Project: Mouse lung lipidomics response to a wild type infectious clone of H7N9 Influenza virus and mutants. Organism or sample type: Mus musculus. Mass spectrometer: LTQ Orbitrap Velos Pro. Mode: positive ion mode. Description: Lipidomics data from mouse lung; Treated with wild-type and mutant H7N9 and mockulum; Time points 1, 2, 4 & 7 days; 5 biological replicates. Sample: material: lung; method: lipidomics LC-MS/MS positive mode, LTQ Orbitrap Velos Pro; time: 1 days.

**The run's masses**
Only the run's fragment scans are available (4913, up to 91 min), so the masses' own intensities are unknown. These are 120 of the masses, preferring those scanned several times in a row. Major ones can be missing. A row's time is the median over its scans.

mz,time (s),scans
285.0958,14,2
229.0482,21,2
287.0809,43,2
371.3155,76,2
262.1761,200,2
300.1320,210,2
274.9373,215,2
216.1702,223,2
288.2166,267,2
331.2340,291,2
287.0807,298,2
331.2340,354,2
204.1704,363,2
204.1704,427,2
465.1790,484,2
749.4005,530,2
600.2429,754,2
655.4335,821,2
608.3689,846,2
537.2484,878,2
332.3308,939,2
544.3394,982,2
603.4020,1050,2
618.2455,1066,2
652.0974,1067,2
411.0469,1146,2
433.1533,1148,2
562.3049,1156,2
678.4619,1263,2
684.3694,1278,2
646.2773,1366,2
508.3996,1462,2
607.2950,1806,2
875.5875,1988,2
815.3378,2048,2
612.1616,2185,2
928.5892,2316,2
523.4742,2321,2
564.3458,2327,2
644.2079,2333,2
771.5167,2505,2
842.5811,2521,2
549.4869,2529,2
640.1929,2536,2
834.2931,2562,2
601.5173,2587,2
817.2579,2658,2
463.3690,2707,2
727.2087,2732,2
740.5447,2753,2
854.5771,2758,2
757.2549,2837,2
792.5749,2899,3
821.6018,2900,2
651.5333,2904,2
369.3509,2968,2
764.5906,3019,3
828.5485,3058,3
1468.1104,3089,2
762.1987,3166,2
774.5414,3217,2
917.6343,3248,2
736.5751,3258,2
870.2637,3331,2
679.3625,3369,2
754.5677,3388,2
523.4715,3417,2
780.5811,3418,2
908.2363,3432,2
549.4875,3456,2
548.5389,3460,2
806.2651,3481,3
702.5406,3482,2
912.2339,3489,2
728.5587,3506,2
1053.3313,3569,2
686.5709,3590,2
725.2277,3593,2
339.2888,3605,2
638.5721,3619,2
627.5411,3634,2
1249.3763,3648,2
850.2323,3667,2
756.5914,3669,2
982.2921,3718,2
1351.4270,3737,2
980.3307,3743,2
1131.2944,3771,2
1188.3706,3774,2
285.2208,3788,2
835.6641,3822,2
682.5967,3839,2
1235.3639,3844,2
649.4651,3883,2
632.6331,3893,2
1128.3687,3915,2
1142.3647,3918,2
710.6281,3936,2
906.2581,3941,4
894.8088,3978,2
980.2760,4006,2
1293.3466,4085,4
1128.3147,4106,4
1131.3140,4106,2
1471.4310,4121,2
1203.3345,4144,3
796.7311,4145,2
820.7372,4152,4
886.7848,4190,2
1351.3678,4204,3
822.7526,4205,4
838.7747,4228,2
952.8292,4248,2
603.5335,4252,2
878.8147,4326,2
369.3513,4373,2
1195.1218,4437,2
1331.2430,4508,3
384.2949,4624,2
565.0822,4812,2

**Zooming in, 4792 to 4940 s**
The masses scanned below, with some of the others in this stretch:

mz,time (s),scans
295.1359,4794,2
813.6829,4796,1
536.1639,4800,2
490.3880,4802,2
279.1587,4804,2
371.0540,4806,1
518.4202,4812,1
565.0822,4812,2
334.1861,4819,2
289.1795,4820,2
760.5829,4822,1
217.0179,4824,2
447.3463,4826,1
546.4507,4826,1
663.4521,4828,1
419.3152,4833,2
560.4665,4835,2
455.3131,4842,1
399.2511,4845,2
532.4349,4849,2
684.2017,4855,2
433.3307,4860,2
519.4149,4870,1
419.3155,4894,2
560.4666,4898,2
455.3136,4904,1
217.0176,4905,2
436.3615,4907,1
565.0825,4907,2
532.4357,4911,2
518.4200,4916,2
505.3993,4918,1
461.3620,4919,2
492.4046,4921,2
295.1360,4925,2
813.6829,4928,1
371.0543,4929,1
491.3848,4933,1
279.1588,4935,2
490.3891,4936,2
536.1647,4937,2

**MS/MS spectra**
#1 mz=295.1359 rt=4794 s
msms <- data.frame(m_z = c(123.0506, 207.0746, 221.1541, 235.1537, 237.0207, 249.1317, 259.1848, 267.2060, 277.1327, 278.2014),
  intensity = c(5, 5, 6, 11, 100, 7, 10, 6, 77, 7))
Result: Likely siloxane background ion. A better scan would help confirm this. Estimated probability 0.93.

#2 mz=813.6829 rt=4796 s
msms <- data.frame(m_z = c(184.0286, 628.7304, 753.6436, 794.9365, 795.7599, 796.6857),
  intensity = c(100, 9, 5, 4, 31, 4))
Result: Tentative composition C47H94N2O6P+. Estimated probability 0.73.
Annotated peaks: 184.0286 C8H9O3P+•

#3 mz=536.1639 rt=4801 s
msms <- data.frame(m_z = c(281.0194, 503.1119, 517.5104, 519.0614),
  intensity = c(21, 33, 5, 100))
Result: Likely siloxane background ion. A better scan would help confirm this. Estimated probability 0.93.

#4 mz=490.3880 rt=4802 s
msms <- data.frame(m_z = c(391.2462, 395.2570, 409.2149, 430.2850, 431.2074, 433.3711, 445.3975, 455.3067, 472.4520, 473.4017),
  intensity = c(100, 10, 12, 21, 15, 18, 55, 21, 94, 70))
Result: Tentative composition C30H52NO4+. Some main peaks are unassigned, so the spectrum may be mixed.

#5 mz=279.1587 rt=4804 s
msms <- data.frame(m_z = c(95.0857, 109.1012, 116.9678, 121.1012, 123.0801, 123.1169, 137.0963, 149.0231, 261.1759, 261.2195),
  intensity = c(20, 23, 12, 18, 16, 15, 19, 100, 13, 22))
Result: Likely formula C16H22O4 ([M+H]+, ion C16H23O4+). Estimated probability 0.76. Likely class: Benzene and substituted derivatives.
Annotated peaks: 95.0857 C7H11+; 109.1012 C8H13+; 121.1012 C9H13+; 123.0801 C8H11O+; 123.1169 C9H15+; 137.0963 C9H13O+; 149.0231 C8H5O3+
Candidates for C16H22O4 [M+H]+, with the chance of each: Dibutyl phthalate, CCCCOC(=O)c1ccccc1C(=O)OCCCC (0.07); Octyl hydrogen phthalate, CCCCCCCCOC(=O)c1ccccc1C(=O)O (0.03); something else (0.90)

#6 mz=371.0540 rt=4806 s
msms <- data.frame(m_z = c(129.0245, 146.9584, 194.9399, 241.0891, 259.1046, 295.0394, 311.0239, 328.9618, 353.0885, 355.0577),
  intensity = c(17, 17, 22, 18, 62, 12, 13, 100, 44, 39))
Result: Likely metal adduct ion. A better scan would help confirm this. Estimated probability 0.76.

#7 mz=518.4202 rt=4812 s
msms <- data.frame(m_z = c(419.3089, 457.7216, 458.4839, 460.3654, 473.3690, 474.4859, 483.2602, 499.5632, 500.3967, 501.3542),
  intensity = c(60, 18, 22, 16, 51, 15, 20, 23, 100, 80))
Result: Tentative composition C32H56NO4+. Some main peaks are unassigned, so the spectrum may be mixed.

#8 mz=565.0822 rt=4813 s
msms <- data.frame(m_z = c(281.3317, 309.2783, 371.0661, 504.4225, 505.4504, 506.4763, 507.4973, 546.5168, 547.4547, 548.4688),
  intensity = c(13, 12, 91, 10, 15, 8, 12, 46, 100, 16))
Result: Tentative composition C16H27N2O16P2+.

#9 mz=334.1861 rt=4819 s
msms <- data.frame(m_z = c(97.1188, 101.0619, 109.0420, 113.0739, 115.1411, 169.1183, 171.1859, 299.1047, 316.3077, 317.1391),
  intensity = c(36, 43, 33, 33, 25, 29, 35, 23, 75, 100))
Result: By mass alone: 171.1859 C10H23N2+.

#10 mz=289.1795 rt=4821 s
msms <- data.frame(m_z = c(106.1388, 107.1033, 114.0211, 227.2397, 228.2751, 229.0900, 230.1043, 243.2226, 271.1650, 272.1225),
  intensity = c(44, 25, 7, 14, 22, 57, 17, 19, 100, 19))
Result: Tentative composition C18H25O3+. Some main peaks are unassigned, so the spectrum may be mixed.

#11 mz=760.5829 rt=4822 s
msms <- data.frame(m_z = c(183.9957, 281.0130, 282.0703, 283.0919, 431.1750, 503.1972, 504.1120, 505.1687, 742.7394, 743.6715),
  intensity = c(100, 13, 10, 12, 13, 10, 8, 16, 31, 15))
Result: The ion is C42H83NO8P+. A better scan would help confirm this.

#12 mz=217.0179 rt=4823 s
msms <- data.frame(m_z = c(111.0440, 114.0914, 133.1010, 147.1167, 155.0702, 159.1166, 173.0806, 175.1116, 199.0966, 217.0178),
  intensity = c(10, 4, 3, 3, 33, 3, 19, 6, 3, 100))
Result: By mass alone: 111.0440 C6H7O2+.

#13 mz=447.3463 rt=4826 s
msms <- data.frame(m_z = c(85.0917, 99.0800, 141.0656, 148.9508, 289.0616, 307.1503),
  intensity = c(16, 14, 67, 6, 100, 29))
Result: Tentative composition C28H47O4+. Some main peaks are unassigned, so the spectrum may be mixed.

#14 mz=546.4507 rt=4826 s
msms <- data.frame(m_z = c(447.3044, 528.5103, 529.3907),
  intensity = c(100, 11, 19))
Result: Tentative composition C34H60NO4+. A better scan would help confirm this. Some main peaks are unassigned, so the spectrum may be mixed.

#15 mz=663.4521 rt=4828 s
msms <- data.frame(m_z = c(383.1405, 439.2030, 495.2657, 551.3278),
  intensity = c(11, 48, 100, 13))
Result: [M+H]+ of C42H63O4P; probably Tris(2,4-di-tert-butylphenyl)phosphate, CC(C)(C)c1ccc(OP(=O)(Oc2ccc(C(C)(C)C)cc2C(C)(C)C)Oc2ccc(C(C)(C)C)cc2C(C)(C)C)c(C(C)(C)C)c1 or a near isomer. Estimated probability 0.83. Likely class: Organic phosphoric acids and derivatives.
Annotated peaks: 383.1405 C22H24O4P+; 439.2030 C26H32O4P+; 495.2657 C30H40O4P+; 551.3278 C34H48O4P+
Candidates for C42H63O4P [M+H]+, with the chance of each: Tris(2,4-di-tert-butylphenyl)phosphate, CC(C)(C)c1ccc(OP(=O)(Oc2ccc(C(C)(C)C)cc2C(C)(C)C)Oc2ccc(C(C)(C)C)cc2C(C)(C)C)c(C(C)(C)C)c1 (0.43); tris(3,5-ditert-butylphenyl) phosphate, CC(C)(C)c1cc(OP(=O)(Oc2cc(C(C)(C)C)cc(C(C)(C)C)c2)Oc2cc(C(C)(C)C)cc(C(C)(C)C)c2)cc(C(C)(C)C)c1 (0.03); something else (0.54)

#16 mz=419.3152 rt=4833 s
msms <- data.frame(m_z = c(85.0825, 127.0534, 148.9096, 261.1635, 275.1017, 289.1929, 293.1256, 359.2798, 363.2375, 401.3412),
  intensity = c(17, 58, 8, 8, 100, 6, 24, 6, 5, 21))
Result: Tentative composition C26H43O4+. A better scan would help confirm this. Some main peaks are unassigned, so the spectrum may be mixed.

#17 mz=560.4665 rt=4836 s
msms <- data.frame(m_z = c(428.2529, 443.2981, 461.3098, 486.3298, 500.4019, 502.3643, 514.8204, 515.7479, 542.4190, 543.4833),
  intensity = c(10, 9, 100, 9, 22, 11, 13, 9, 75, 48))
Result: Tentative composition C35H62NO4+. A better scan would help confirm this. Some main peaks are unassigned, so the spectrum may be mixed.

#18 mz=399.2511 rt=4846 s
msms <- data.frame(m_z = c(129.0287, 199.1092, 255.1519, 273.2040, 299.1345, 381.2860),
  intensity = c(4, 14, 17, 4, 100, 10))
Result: The ion is C18H40O7P+. A better scan would help confirm this. Some main peaks are unassigned, so the spectrum may be mixed.

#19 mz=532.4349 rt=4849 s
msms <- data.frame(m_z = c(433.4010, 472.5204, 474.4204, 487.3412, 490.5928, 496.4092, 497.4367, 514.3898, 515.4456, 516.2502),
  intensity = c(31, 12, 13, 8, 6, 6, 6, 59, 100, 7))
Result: Tentative composition C33H58NO4+. A better scan would help confirm this. Some main peaks are unassigned, so the spectrum may be mixed.

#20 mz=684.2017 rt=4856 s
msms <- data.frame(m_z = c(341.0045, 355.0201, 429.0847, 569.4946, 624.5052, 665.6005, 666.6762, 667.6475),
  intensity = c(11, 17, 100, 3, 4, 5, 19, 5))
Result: Likely siloxane background ion. A better scan would help confirm this. Estimated probability 0.93.

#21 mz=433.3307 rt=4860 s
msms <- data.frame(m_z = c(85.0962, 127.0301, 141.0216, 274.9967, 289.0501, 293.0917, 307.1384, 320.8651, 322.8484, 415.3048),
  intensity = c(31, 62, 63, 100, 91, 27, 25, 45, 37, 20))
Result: Tentative composition C27H45O4+. This ion alone may not settle the call. Some main peaks are unassigned, so the spectrum may be mixed.

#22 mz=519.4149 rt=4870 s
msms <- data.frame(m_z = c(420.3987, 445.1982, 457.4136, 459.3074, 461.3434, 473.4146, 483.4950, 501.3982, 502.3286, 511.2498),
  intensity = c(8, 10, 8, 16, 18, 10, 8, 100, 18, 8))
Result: Tentative composition C31H55N2O4+.

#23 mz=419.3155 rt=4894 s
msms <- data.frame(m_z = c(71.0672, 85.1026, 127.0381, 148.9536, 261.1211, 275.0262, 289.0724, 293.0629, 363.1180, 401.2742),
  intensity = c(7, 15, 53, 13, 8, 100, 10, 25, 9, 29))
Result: The ion is C26H43O4+. A better scan would help confirm this. Some main peaks are unassigned, so the spectrum may be mixed.

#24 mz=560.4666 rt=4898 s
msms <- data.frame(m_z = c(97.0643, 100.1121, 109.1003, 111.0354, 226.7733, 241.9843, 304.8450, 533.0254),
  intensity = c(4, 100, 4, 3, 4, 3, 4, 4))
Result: The ion is C35H62NO4+. Estimated probability 0.92.
Annotated peaks: 97.0643 C6H9O+; 100.1121 C6H14N+

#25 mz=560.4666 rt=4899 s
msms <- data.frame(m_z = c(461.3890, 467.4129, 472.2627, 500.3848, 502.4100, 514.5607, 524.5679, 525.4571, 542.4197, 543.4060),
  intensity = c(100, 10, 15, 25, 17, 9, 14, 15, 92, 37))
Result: The ion is C35H62NO4+. A better scan would help confirm this.

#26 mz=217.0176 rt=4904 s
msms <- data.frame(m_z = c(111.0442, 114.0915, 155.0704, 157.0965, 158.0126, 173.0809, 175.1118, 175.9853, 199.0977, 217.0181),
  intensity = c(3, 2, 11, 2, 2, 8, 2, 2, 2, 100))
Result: By mass alone: 111.0442 C6H7O2+.

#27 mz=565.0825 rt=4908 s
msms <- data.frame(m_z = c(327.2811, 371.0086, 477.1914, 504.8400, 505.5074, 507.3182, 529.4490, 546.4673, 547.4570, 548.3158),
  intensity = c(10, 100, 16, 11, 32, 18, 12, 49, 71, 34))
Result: [M+H]+ of C16H26N2O16P2; a weak lead is dTDP-D-glucose, Cc1cn(C2CC(O)C(COP(=O)(O)OP(=O)(O)OC3OC(CO)C(O)C(O)C3O)O2)c(=O)[nH]c1=O or something close to it.

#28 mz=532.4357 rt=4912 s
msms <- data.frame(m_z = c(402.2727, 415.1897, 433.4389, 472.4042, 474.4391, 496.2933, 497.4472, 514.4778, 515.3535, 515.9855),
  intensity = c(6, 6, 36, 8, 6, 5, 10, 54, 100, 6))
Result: Tentative composition C33H58NO4+. A better scan would help confirm this.

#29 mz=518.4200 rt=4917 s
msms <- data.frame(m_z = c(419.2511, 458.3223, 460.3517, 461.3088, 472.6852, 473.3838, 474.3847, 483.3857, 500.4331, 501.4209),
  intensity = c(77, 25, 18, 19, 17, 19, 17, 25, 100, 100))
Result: Tentative composition C32H56NO4+.

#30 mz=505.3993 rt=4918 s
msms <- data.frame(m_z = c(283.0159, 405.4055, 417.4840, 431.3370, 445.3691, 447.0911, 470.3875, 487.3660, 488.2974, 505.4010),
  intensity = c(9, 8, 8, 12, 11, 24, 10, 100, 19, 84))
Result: Tentative composition C30H53N2O4+. A better scan would help confirm this. Estimated probability 0.77.
Annotated peaks: 445.3691 C29H49O3+ loss of CH4N2O; 487.3660 C30H49NO4+•; 505.4010 precursor

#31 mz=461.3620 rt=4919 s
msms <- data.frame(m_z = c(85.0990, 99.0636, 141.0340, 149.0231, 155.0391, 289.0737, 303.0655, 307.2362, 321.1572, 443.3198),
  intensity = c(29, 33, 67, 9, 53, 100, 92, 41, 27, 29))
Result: The ion is C29H49O4+. A better scan would help confirm this. Some main peaks are unassigned, so the spectrum may be mixed.

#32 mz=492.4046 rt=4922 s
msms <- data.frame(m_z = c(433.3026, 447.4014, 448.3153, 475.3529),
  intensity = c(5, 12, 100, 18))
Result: Tentative composition C30H54NO4+. A better scan would help confirm this. Some main peaks are unassigned, so the spectrum may be mixed.

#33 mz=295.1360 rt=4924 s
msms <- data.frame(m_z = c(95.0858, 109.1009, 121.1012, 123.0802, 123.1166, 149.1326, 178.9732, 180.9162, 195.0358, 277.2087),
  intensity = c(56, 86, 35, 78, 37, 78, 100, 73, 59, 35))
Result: Likely siloxane background ion. A better scan would help confirm this. Estimated probability 0.93.

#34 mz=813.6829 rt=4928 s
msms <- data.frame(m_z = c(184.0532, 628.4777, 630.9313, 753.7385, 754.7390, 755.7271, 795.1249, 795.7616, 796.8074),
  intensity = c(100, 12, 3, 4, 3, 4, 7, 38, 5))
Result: Likely formula C47H93N2O6P ([M+H]+, ion C47H94N2O6P+). A better scan would help confirm this. Estimated probability 0.77.

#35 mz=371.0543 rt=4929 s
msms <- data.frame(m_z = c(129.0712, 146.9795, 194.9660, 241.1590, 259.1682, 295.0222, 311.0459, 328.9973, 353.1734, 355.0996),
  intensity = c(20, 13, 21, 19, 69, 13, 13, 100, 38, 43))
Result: Likely metal adduct ion. A better scan would help confirm this. Estimated probability 0.75.

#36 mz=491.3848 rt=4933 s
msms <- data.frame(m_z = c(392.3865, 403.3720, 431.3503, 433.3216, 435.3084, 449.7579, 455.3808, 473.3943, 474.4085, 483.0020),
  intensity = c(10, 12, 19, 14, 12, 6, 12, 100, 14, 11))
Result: Tentative composition C29H51N2O4+. A better scan would help confirm this. Some main peaks are unassigned, so the spectrum may be mixed.

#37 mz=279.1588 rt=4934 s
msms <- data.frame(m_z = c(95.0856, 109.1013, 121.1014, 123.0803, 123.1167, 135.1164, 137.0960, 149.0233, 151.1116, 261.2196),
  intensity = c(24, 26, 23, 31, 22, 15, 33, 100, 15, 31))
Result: Likely formula C16H22O4 ([M+H]+, ion C16H23O4+). Estimated probability 0.84.
Annotated peaks: 95.0856 C7H11+; 109.1013 C8H13+; 121.1014 C9H13+; 123.0803 C8H11O+; 123.1167 C9H15+; 135.1164 C10H15+; 137.0960 C9H13O+; 149.0233 C8H5O3+; 151.1116 C10H15O+
Candidates for C16H22O4 [M+H]+, with the chance of each: Dibutyl phthalate, CCCCOC(=O)c1ccccc1C(=O)OCCCC (0.26); MEHP, CCCCC(CC)COC(=O)c1ccccc1C(=O)O (0.09); Diisobutyl phthalate, CC(C)COC(=O)c1ccccc1C(=O)OCC(C)C (0.08); Octyl hydrogen phthalate, CCCCCCCCOC(=O)c1ccccc1C(=O)O (0.04); something else (0.53)

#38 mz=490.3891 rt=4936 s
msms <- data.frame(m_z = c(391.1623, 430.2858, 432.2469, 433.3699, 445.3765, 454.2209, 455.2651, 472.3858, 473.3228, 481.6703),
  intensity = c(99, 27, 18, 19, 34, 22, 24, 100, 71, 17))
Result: Tentative composition C30H52NO4+.

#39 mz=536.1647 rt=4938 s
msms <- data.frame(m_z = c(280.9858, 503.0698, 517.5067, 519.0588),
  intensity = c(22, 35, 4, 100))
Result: Likely siloxane background ion. A better scan would help confirm this. Estimated probability 0.93.

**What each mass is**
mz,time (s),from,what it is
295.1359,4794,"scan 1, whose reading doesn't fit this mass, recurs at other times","no label (perhaps background, or a peak's tail)"
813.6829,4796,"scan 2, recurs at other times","tentatively C47H94N2O6P+ (perhaps background, or a peak's tail)"
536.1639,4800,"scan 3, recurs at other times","probably a siloxane background ion (perhaps background, or a peak's tail)"
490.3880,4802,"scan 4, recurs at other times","tentatively C30H52NO4+ (the spectrum may be mixed) (perhaps background, or a peak's tail)"
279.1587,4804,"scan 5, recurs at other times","probably C16H22O4 [M+H]+ (perhaps background, or a peak's tail)"
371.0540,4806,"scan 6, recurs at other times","probably a metal adduct ion (perhaps background, or a peak's tail)"
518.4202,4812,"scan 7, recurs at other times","tentatively C32H56NO4+ (the spectrum may be mixed) (perhaps background, or a peak's tail)"
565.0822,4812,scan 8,tentatively C16H27N2O16P2+
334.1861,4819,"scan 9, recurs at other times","no label (perhaps background, or a peak's tail)"
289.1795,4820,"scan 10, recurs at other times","tentatively C18H25O3+ (the spectrum may be mixed) (perhaps background, or a peak's tail)"
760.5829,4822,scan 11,probably C42H83NO8P+
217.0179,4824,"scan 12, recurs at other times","no label (perhaps background, or a peak's tail)"
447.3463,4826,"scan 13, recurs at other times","tentatively C28H47O4+ (the spectrum may be mixed) (perhaps background, or a peak's tail)"
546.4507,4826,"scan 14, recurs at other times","tentatively C34H60NO4+ (the spectrum may be mixed) (perhaps background, or a peak's tail)"
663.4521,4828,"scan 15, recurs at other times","likely Tris(2,4-di-tert-butylphenyl)phosphate or an isomer, C42H63O4P [M+H]+, usually a lab contaminant (perhaps background, or a peak's tail)"
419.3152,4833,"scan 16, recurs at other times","tentatively C26H43O4+ (the spectrum may be mixed) (perhaps background, or a peak's tail)"
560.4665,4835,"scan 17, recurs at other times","tentatively C35H62NO4+ (the spectrum may be mixed) (perhaps background, or a peak's tail)"
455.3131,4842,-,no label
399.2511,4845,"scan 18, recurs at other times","probably C18H40O7P+ (the spectrum may be mixed) (perhaps background, or a peak's tail)"
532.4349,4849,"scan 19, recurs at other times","tentatively C33H58NO4+ (the spectrum may be mixed) (perhaps background, or a peak's tail)"
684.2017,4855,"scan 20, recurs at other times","probably a siloxane background ion (perhaps background, or a peak's tail)"
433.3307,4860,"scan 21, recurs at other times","tentatively C27H45O4+ (the spectrum may be mixed) (perhaps background, or a peak's tail)"
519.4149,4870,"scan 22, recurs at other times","tentatively C31H55N2O4+ (perhaps background, or a peak's tail)"
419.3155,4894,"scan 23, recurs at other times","probably C26H43O4+ (the spectrum may be mixed) (perhaps background, or a peak's tail)"
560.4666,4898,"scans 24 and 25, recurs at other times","C35H62NO4+ (perhaps background, or a peak's tail)"
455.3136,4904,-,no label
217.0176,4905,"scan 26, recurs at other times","no label (perhaps background, or a peak's tail)"
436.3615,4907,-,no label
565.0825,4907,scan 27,"tentatively dTDP-D-glucose or an isomer, C16H26N2O16P2 [M+H]+"
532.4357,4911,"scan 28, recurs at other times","tentatively C33H58NO4+ (perhaps background, or a peak's tail)"
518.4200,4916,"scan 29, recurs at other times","tentatively C32H56NO4+ (perhaps background, or a peak's tail)"
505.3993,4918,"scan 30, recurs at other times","tentatively C30H53N2O4+ (perhaps background, or a peak's tail)"
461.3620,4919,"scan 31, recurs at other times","probably C29H49O4+ (the spectrum may be mixed) (perhaps background, or a peak's tail)"
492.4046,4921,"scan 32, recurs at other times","tentatively C30H54NO4+ (the spectrum may be mixed) (perhaps background, or a peak's tail)"
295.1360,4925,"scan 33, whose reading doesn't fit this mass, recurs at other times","no label (perhaps background, or a peak's tail)"
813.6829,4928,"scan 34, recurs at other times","probably C47H93N2O6P [M+H]+ (perhaps background, or a peak's tail)"
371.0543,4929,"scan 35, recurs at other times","probably a metal adduct ion (perhaps background, or a peak's tail)"
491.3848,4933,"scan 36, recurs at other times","tentatively C29H51N2O4+ (the spectrum may be mixed) (perhaps background, or a peak's tail)"
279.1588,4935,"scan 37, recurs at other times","probably C16H22O4 [M+H]+ (perhaps background, or a peak's tail)"
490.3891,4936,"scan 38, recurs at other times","tentatively C30H52NO4+ (perhaps background, or a peak's tail)"
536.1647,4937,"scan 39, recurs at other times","probably a siloxane background ion (perhaps background, or a peak's tail)"